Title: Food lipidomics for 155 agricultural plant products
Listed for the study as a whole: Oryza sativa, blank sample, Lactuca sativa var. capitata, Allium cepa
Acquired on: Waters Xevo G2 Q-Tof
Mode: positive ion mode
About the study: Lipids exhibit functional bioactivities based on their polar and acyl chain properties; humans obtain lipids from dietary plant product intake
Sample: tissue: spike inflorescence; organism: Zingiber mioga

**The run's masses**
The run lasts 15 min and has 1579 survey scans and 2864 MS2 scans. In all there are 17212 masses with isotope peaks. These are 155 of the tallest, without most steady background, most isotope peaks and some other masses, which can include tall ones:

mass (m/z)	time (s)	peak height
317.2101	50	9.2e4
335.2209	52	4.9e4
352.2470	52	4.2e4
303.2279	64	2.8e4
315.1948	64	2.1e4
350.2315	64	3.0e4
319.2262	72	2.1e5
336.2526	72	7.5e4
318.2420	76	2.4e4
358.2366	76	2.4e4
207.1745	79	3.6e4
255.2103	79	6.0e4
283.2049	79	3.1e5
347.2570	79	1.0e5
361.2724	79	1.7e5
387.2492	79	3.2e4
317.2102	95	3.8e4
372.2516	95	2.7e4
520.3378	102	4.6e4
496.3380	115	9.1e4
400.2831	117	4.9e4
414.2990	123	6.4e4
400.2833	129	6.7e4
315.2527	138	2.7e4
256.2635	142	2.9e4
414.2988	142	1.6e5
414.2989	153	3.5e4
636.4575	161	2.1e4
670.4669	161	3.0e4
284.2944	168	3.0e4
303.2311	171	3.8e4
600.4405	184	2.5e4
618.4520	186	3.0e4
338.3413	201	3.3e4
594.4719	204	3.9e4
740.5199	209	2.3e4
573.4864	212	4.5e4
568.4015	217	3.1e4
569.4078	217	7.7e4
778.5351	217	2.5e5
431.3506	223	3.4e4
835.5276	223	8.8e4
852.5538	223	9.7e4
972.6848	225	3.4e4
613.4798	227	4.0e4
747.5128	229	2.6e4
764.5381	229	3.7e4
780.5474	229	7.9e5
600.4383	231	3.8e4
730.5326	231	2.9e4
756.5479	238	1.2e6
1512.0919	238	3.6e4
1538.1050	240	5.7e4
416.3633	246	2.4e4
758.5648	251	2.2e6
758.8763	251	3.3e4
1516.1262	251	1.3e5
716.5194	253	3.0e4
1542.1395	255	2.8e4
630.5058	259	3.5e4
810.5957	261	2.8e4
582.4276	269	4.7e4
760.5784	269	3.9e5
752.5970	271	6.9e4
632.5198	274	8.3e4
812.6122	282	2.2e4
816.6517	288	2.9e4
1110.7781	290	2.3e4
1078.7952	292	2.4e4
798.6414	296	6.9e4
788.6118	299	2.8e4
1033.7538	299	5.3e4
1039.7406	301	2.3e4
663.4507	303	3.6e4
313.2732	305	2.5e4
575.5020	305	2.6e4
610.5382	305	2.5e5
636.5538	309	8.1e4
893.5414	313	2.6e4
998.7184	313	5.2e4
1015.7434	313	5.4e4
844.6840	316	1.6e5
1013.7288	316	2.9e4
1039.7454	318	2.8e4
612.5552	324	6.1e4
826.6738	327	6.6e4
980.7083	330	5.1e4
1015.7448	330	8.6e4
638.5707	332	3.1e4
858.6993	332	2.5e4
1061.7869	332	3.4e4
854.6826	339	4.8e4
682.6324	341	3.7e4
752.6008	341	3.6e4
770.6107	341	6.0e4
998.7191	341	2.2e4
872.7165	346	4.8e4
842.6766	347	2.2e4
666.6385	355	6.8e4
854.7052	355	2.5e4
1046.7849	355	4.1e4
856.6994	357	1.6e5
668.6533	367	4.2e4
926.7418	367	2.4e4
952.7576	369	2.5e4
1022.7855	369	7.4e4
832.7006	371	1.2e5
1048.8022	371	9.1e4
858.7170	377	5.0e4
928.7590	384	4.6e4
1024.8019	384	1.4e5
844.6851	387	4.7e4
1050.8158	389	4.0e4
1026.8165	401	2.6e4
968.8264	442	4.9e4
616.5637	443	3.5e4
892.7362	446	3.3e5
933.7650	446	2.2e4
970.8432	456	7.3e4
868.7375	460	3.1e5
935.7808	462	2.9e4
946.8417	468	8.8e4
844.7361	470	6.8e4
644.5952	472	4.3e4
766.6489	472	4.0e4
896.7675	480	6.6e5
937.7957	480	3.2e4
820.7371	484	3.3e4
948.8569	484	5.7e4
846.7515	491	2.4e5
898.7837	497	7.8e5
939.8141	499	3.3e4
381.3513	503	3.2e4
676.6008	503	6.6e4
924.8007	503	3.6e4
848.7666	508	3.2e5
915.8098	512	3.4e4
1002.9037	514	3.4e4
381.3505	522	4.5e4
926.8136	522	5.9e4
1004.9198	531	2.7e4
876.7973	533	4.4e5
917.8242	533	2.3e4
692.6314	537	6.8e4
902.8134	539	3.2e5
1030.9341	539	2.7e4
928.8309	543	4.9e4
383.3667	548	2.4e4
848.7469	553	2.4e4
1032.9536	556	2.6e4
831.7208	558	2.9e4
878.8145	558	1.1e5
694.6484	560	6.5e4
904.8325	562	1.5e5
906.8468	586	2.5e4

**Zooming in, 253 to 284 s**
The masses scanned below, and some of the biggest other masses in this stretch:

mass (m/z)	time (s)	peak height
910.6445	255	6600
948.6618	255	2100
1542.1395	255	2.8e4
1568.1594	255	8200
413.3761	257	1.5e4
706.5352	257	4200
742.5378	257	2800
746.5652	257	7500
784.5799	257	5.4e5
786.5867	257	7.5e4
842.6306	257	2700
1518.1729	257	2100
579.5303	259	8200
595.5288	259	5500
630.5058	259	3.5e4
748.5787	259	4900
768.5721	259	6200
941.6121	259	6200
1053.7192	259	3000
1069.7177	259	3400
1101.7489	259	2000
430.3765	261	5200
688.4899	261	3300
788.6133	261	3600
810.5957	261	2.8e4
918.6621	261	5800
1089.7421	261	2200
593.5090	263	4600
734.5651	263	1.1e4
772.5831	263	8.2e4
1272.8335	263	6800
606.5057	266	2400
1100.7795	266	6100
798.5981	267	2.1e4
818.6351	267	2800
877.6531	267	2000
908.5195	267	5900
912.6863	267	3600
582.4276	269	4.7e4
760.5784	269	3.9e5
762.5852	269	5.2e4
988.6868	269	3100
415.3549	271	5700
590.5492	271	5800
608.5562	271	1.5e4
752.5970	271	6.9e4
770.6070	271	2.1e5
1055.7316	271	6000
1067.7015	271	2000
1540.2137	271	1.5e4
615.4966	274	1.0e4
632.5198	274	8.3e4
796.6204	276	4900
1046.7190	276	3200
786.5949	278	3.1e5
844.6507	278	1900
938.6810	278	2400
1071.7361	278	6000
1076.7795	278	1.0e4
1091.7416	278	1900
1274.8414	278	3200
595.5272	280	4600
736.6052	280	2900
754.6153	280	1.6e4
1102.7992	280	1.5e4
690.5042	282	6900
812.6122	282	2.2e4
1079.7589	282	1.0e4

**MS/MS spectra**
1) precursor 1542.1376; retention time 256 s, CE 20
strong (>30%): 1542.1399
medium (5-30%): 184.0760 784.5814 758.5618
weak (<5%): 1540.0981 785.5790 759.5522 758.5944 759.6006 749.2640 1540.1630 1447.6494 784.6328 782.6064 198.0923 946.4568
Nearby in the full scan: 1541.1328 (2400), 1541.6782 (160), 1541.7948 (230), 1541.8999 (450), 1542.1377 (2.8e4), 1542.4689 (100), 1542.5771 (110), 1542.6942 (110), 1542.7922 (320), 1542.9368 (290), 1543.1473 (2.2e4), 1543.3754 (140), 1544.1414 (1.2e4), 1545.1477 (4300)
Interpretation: Tentative composition C84H164N2NaO16P2+. Another ion of the same compound would help confirm this.

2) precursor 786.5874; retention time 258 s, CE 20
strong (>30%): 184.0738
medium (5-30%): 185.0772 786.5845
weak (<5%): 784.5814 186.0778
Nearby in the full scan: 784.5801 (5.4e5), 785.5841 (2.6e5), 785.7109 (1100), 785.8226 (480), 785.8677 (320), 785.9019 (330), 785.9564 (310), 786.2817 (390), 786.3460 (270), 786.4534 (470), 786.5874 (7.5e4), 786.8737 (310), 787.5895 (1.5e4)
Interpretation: Likely the lipid PC 36:3 (C44H82NO8P, [M+H]+). What was isolated is the M+2 isotope of that ion.

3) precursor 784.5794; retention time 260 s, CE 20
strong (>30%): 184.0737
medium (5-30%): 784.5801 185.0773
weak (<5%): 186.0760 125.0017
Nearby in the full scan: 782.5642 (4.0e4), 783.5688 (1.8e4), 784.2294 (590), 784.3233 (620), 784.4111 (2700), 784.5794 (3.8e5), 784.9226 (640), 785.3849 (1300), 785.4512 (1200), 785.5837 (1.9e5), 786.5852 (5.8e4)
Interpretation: Likely the lipid PC 36:3 (C44H82NO8P, [M+H]+).
Assigned peaks:
  784.5801 C44H83NO8P+ precursor
  184.0737 C5H15NO4P+

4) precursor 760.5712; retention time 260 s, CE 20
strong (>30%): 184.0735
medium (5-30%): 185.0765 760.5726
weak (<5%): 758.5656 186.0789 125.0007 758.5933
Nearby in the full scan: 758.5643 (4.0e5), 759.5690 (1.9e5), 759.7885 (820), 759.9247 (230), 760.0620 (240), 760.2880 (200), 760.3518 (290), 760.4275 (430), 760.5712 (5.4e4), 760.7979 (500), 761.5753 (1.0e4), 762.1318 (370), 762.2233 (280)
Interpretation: Likely the lipid PC 34:2 (C42H80NO8P, [M+H]+). What was isolated is the M+2 isotope of that ion.

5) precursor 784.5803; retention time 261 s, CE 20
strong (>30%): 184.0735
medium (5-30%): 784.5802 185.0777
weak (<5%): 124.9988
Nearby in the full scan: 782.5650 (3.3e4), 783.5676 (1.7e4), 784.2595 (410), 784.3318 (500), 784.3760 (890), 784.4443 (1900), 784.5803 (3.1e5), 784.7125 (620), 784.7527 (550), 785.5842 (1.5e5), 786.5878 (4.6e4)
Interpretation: C44H83NO8P+; most likely C44H82NO8P as [M+H]+. No structure assigned.
Assigned peaks:
  784.5802 C44H83NO8P+ precursor
  184.0735 C5H15NO4P+

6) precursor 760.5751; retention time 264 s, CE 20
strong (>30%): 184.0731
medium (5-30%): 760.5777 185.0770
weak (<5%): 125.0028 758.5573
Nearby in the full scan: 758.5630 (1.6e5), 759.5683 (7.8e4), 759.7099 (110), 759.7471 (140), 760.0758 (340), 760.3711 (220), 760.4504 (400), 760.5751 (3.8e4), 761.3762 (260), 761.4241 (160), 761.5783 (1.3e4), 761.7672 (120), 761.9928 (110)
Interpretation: Likely the lipid PC 34:2 (C42H80NO8P, [M+H]+). What was isolated is the M+2 isotope of that ion.

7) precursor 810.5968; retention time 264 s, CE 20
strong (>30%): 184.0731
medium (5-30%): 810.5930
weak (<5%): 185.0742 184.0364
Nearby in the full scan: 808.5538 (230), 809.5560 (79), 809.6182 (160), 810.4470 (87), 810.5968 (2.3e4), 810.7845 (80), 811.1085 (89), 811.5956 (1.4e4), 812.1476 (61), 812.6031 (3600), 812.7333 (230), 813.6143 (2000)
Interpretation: C46H85NO8P+; most likely C46H84NO8P as [M+H]+. No structure assigned. Likely class: Glycerophospholipids.
Assigned peaks:
  810.5930 C46H85NO8P+ precursor
  184.0731 C5H15NO4P+

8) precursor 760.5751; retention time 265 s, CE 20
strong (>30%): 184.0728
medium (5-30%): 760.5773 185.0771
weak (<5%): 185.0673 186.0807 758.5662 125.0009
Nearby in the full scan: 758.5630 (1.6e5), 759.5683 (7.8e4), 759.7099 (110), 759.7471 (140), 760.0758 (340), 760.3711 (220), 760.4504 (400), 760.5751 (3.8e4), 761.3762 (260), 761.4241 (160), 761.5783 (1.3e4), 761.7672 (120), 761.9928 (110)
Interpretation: Likely the lipid PC 34:2 (C42H80NO8P, [M+H]+). What was isolated is the M+2 isotope of that ion.

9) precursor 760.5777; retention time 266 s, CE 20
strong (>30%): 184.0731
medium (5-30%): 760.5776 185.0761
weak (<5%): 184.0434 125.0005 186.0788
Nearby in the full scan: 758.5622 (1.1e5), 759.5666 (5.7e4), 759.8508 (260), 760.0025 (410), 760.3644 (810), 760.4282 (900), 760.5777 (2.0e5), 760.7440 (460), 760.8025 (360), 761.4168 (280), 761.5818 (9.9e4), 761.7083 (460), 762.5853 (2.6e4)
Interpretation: C42H83NO8P+; most likely C42H82NO8P as [M+H]+. No structure assigned. This scan alone may not settle the call.
Assigned peaks:
  760.5776 C42H83NO8P+ precursor
  184.0731 C5H15NO4P+

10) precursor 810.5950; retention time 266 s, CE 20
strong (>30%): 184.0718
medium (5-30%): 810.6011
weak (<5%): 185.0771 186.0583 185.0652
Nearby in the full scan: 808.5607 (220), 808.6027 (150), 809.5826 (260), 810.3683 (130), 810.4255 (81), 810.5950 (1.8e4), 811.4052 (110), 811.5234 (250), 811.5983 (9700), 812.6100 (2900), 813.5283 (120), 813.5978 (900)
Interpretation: Composition C46H85NO8P+; not identified further. This scan alone may not settle the call.

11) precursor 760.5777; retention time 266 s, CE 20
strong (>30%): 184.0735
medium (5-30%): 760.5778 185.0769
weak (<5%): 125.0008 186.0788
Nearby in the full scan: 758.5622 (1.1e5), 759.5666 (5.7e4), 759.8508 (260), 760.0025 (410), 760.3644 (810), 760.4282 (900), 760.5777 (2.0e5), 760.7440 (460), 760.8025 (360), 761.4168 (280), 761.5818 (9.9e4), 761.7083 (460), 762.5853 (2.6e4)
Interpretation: C42H83NO8P+; most likely C42H82NO8P as [M+H]+. No structure assigned. This scan alone may not settle the call.
Assigned peaks:
  760.5778 C42H83NO8P+ precursor
  184.0735 C5H15NO4P+

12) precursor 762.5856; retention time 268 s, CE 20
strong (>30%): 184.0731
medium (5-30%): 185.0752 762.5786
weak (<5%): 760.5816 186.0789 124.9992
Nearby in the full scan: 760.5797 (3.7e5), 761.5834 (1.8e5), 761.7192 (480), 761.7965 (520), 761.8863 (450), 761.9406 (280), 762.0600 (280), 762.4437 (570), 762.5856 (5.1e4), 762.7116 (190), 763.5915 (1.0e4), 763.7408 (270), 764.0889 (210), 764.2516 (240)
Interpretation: Likely the lipid PC 34:1 (C42H82NO8P, [M+H]+). What was isolated is the M+2 isotope of that ion.

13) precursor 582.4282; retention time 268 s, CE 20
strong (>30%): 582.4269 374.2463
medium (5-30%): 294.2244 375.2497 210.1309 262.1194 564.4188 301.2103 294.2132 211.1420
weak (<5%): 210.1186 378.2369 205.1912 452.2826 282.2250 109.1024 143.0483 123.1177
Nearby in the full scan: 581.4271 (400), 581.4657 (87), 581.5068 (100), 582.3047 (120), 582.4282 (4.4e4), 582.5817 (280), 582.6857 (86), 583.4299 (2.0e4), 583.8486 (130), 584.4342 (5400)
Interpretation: Losses from the precursor: H2O to 564.4188. Low-mass fragments fit 123.1177 C9H15+. No confident formula. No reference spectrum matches.

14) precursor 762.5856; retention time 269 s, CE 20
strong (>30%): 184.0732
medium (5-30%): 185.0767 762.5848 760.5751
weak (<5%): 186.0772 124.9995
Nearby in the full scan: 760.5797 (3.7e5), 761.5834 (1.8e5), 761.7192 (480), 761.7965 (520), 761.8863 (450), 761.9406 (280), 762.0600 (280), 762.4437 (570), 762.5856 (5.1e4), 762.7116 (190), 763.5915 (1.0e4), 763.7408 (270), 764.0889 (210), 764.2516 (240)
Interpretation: Likely the lipid PC 34:1 (C42H82NO8P, [M+H]+). What was isolated is the M+2 isotope of that ion.

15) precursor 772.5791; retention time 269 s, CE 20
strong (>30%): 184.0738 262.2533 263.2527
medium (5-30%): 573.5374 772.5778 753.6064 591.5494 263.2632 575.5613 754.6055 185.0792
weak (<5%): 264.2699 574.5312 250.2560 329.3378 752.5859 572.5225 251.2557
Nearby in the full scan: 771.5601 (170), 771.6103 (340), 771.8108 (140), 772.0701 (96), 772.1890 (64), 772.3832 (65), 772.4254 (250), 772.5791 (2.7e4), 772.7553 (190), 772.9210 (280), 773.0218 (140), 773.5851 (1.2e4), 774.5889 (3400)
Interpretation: Composition C43H83NO8P+; not identified further. Likely class: Glycerophospholipids. This scan alone may not settle the call.
Assigned peaks:
  772.5778 C43H83NO8P+ precursor
  574.5312 C34H73NO3P+
  572.5225 C34H70NO5+
  264.2699 C18H34N+
  262.2533 C18H32N+
  184.0738 C5H15NO4P+

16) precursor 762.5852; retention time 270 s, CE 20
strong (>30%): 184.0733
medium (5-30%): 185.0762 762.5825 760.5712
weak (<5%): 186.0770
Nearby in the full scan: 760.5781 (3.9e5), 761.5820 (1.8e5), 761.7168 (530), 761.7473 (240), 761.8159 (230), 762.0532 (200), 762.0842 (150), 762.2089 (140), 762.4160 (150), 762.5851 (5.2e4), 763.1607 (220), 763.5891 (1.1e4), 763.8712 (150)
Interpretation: Likely the lipid PC 34:1 (C42H82NO8P, [M+H]+). What was isolated is the M+2 isotope of that ion.

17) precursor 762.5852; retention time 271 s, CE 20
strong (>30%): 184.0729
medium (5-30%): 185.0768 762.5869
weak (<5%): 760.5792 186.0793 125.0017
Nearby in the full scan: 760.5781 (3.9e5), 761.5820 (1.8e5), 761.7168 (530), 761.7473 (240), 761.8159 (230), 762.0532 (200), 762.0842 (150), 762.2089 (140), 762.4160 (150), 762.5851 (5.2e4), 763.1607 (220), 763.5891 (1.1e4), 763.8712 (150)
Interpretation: A weak lead: PC 34:1, C42H82NO8P, [M+H]+. What was isolated is the M+2 isotope of that ion.

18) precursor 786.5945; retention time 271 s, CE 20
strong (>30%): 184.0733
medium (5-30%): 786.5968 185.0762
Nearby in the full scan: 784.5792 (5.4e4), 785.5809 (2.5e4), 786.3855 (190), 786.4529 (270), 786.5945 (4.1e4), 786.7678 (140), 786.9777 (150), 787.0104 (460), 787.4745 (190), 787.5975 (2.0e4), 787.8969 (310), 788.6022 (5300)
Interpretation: Composition C44H85NO8P+; not identified further. Likely class: Glycerophospholipids. This scan alone may not settle the call.
Assigned peaks:
  786.5968 C44H85NO8P+ precursor
  184.0733 C5H15NO4P+

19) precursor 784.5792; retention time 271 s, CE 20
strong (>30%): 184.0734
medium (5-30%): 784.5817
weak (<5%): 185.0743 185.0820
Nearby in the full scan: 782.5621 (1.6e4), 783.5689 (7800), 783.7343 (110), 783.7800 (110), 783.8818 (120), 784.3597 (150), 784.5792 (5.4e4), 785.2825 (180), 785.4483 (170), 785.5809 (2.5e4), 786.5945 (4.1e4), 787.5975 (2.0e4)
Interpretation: C44H83NO8P+; most likely C44H82NO8P as [M+H]+. No structure assigned.
Assigned peaks:
  784.5817 C44H83NO8P+ precursor
  184.0734 C5H15NO4P+

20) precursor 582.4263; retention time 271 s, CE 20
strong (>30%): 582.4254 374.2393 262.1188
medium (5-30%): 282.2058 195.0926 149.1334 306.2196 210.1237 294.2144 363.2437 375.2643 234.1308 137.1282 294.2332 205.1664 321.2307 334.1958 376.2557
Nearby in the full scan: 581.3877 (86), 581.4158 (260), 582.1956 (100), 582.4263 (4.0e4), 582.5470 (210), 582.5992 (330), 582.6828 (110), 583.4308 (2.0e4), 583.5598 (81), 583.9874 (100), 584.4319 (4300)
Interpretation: Low-mass fragments fit 149.1334 C11H17+. No confident formula. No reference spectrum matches.

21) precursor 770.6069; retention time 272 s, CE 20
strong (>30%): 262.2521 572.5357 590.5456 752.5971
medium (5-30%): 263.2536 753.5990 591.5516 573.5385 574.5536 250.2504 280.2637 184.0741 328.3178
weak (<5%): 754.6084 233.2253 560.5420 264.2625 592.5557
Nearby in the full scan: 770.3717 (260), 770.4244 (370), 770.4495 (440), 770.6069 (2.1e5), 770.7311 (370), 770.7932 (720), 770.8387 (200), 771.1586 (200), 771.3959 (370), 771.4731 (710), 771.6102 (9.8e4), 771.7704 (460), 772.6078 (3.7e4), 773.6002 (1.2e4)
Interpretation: Lipid HexCer 38:2;O3 (C44H83NO9, [M+H]+); chains and positions are not fixed.
Assigned peaks:
  590.5456 C42H70O+•
  574.5536 C38H72NO2+
  560.5420 C37H70NO2+
  280.2637 C18H34NO+
  262.2521 C18H32N+
  233.2253 C17H29+

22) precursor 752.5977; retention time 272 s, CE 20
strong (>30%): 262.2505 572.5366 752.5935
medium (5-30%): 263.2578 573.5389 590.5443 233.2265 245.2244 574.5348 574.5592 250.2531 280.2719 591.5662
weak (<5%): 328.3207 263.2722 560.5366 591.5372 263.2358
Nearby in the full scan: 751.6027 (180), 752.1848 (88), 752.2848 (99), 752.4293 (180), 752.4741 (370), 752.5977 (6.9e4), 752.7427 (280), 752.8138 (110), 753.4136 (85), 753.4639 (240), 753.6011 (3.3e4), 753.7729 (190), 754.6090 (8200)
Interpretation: Elutes with scan 21, and the two masses fit one molecule, C44H83NO9, as [M+H]+ there and [M+H-H2O]+ here. The ion is then C44H82NO8+.

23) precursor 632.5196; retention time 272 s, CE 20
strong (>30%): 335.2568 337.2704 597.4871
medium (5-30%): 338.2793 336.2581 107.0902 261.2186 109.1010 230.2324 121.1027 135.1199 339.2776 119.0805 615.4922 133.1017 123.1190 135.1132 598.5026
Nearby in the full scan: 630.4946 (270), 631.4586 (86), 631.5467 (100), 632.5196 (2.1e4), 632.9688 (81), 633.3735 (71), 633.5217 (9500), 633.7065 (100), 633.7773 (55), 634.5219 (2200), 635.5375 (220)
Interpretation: Composition C39H70NO5+; not identified further. This scan alone may not settle the call.

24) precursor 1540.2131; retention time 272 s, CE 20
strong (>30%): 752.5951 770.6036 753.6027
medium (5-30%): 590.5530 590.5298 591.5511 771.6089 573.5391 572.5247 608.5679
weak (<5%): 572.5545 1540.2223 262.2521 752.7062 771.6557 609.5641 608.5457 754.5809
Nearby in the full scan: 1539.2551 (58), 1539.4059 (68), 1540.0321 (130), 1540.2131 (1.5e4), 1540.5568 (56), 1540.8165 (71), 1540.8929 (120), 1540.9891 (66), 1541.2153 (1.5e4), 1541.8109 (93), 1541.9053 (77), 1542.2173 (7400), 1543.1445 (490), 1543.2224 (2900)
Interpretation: Composition C88H167N2O18+; not identified further. Another ion of the same compound would help confirm this. Some main peaks are unassigned, so the spectrum may be mixed.

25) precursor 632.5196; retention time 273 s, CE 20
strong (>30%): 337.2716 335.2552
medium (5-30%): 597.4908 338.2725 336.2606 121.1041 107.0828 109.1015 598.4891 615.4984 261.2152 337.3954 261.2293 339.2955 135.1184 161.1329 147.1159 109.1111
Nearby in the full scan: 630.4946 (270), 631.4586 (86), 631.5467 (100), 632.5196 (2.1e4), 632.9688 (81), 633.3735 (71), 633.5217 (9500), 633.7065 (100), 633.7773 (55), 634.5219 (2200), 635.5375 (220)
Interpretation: The fragments point to diacylglycerol: DG 18:2_18:3, C39H66O5, [M+NH4]+.
Assigned peaks:
  615.4984 C39H67O5+ loss of NH3
  597.4908 C39H65O4+ loss of H2O + NH3
  161.1329 C12H17+
  147.1159 C11H15+
  109.1015 C8H13+

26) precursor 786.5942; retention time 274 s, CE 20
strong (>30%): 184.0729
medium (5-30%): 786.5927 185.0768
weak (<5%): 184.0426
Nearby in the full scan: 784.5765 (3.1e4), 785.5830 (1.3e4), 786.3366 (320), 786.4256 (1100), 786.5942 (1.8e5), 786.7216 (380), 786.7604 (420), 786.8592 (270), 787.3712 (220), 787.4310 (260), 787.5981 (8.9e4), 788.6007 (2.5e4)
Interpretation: Composition C44H85NO8P+; not identified further. This scan alone may not settle the call.
Assigned peaks:
  786.5927 C44H85NO8P+ precursor
  184.0729 C5H15NO4P+

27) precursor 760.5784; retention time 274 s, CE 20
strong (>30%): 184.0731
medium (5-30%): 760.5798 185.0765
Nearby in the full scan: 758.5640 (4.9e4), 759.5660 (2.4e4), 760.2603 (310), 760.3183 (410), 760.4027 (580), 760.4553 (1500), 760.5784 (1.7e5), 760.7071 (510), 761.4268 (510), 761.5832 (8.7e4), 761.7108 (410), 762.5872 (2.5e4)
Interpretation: C42H83NO8P+; most likely C42H82NO8P as [M+H]+. No structure assigned.
Assigned peaks:
  760.5798 C42H83NO8P+ precursor
  184.0731 C5H15NO4P+

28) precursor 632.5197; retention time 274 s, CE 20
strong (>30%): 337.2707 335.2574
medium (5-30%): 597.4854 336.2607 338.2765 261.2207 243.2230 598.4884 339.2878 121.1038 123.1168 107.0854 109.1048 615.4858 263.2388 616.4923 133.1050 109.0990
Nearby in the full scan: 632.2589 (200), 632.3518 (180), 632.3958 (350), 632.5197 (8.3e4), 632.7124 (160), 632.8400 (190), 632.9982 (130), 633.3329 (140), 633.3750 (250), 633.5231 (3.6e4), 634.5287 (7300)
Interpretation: Composition C39H70NO5+; not identified further. This scan alone may not settle the call.

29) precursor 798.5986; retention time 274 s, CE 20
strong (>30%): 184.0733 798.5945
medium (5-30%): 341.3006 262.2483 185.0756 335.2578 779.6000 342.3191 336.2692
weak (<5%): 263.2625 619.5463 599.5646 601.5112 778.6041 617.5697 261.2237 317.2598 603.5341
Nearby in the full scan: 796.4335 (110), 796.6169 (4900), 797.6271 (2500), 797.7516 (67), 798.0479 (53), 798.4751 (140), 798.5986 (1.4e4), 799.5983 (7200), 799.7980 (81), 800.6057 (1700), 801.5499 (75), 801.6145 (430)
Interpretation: Tentative composition C45H85NO8P+.
Assigned peaks:
  798.5945 C45H85NO8P+ precursor
  619.5463 C43H71O2+
  336.2692 C24H34N+
  335.2578 C21H35O3+
  184.0733 C5H15NO4P+

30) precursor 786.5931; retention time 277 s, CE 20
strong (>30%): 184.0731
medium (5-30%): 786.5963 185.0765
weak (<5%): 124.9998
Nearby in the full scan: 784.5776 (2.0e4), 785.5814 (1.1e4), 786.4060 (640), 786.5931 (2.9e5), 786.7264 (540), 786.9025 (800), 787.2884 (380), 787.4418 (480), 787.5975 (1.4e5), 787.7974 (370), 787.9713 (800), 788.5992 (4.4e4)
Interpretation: Composition C44H85NO8P+; not identified further.
Assigned peaks:
  786.5963 C44H85NO8P+ precursor
  184.0731 C5H15NO4P+

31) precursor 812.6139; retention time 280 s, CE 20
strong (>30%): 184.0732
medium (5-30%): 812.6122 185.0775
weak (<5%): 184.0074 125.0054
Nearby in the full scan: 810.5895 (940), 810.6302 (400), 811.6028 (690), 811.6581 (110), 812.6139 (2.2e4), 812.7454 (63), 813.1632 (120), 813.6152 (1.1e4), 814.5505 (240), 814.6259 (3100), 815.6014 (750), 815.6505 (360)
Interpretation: C46H87NO8P+; most likely C46H86NO8P as [M+H]+. No structure assigned.
Assigned peaks:
  812.6122 C46H87NO8P+ precursor
  184.0732 C5H15NO4P+

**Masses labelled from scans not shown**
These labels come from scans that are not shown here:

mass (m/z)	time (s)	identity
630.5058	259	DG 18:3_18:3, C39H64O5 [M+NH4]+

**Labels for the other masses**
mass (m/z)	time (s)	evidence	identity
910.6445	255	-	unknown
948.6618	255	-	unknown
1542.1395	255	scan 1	tentatively C84H164N2NaO16P2+
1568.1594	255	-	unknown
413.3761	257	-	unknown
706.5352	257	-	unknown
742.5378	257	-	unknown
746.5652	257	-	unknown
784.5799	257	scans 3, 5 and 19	likely PC 36:3, C44H82NO8P [M+H]+
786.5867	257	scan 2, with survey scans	probably an isotope peak of 784.5799
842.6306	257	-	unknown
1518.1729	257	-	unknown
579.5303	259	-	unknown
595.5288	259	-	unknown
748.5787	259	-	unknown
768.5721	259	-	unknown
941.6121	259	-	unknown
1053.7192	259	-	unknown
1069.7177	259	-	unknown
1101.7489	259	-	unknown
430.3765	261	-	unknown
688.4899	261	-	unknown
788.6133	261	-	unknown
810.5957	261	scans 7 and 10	probably C46H84NO8P [M+H]+
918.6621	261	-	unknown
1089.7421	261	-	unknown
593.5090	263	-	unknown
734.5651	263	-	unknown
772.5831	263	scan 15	probably C43H83NO8P+
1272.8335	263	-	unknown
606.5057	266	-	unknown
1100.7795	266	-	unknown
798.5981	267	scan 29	tentatively C45H85NO8P+
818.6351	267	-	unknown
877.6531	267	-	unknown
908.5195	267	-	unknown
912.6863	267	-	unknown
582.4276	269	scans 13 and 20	unknown
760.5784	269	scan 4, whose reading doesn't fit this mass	unknown
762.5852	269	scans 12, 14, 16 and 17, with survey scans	probably an isotope peak of 760.5784
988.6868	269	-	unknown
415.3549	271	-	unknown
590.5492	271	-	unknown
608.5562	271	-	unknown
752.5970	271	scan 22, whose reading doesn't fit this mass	unknown
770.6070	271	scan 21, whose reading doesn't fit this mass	unknown
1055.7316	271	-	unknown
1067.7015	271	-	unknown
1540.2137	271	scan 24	probably C88H167N2O18+ (the spectrum may be mixed)
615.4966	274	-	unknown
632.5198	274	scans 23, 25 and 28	DG 18:2_18:3, C39H66O5 [M+NH4]+
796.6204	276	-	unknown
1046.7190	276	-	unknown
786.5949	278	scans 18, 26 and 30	probably C44H85NO8P+
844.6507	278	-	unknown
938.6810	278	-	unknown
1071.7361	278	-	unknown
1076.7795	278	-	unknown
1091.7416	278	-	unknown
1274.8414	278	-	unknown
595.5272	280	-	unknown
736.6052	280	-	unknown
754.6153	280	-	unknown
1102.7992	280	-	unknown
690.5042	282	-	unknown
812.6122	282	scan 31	probably C46H86NO8P [M+H]+
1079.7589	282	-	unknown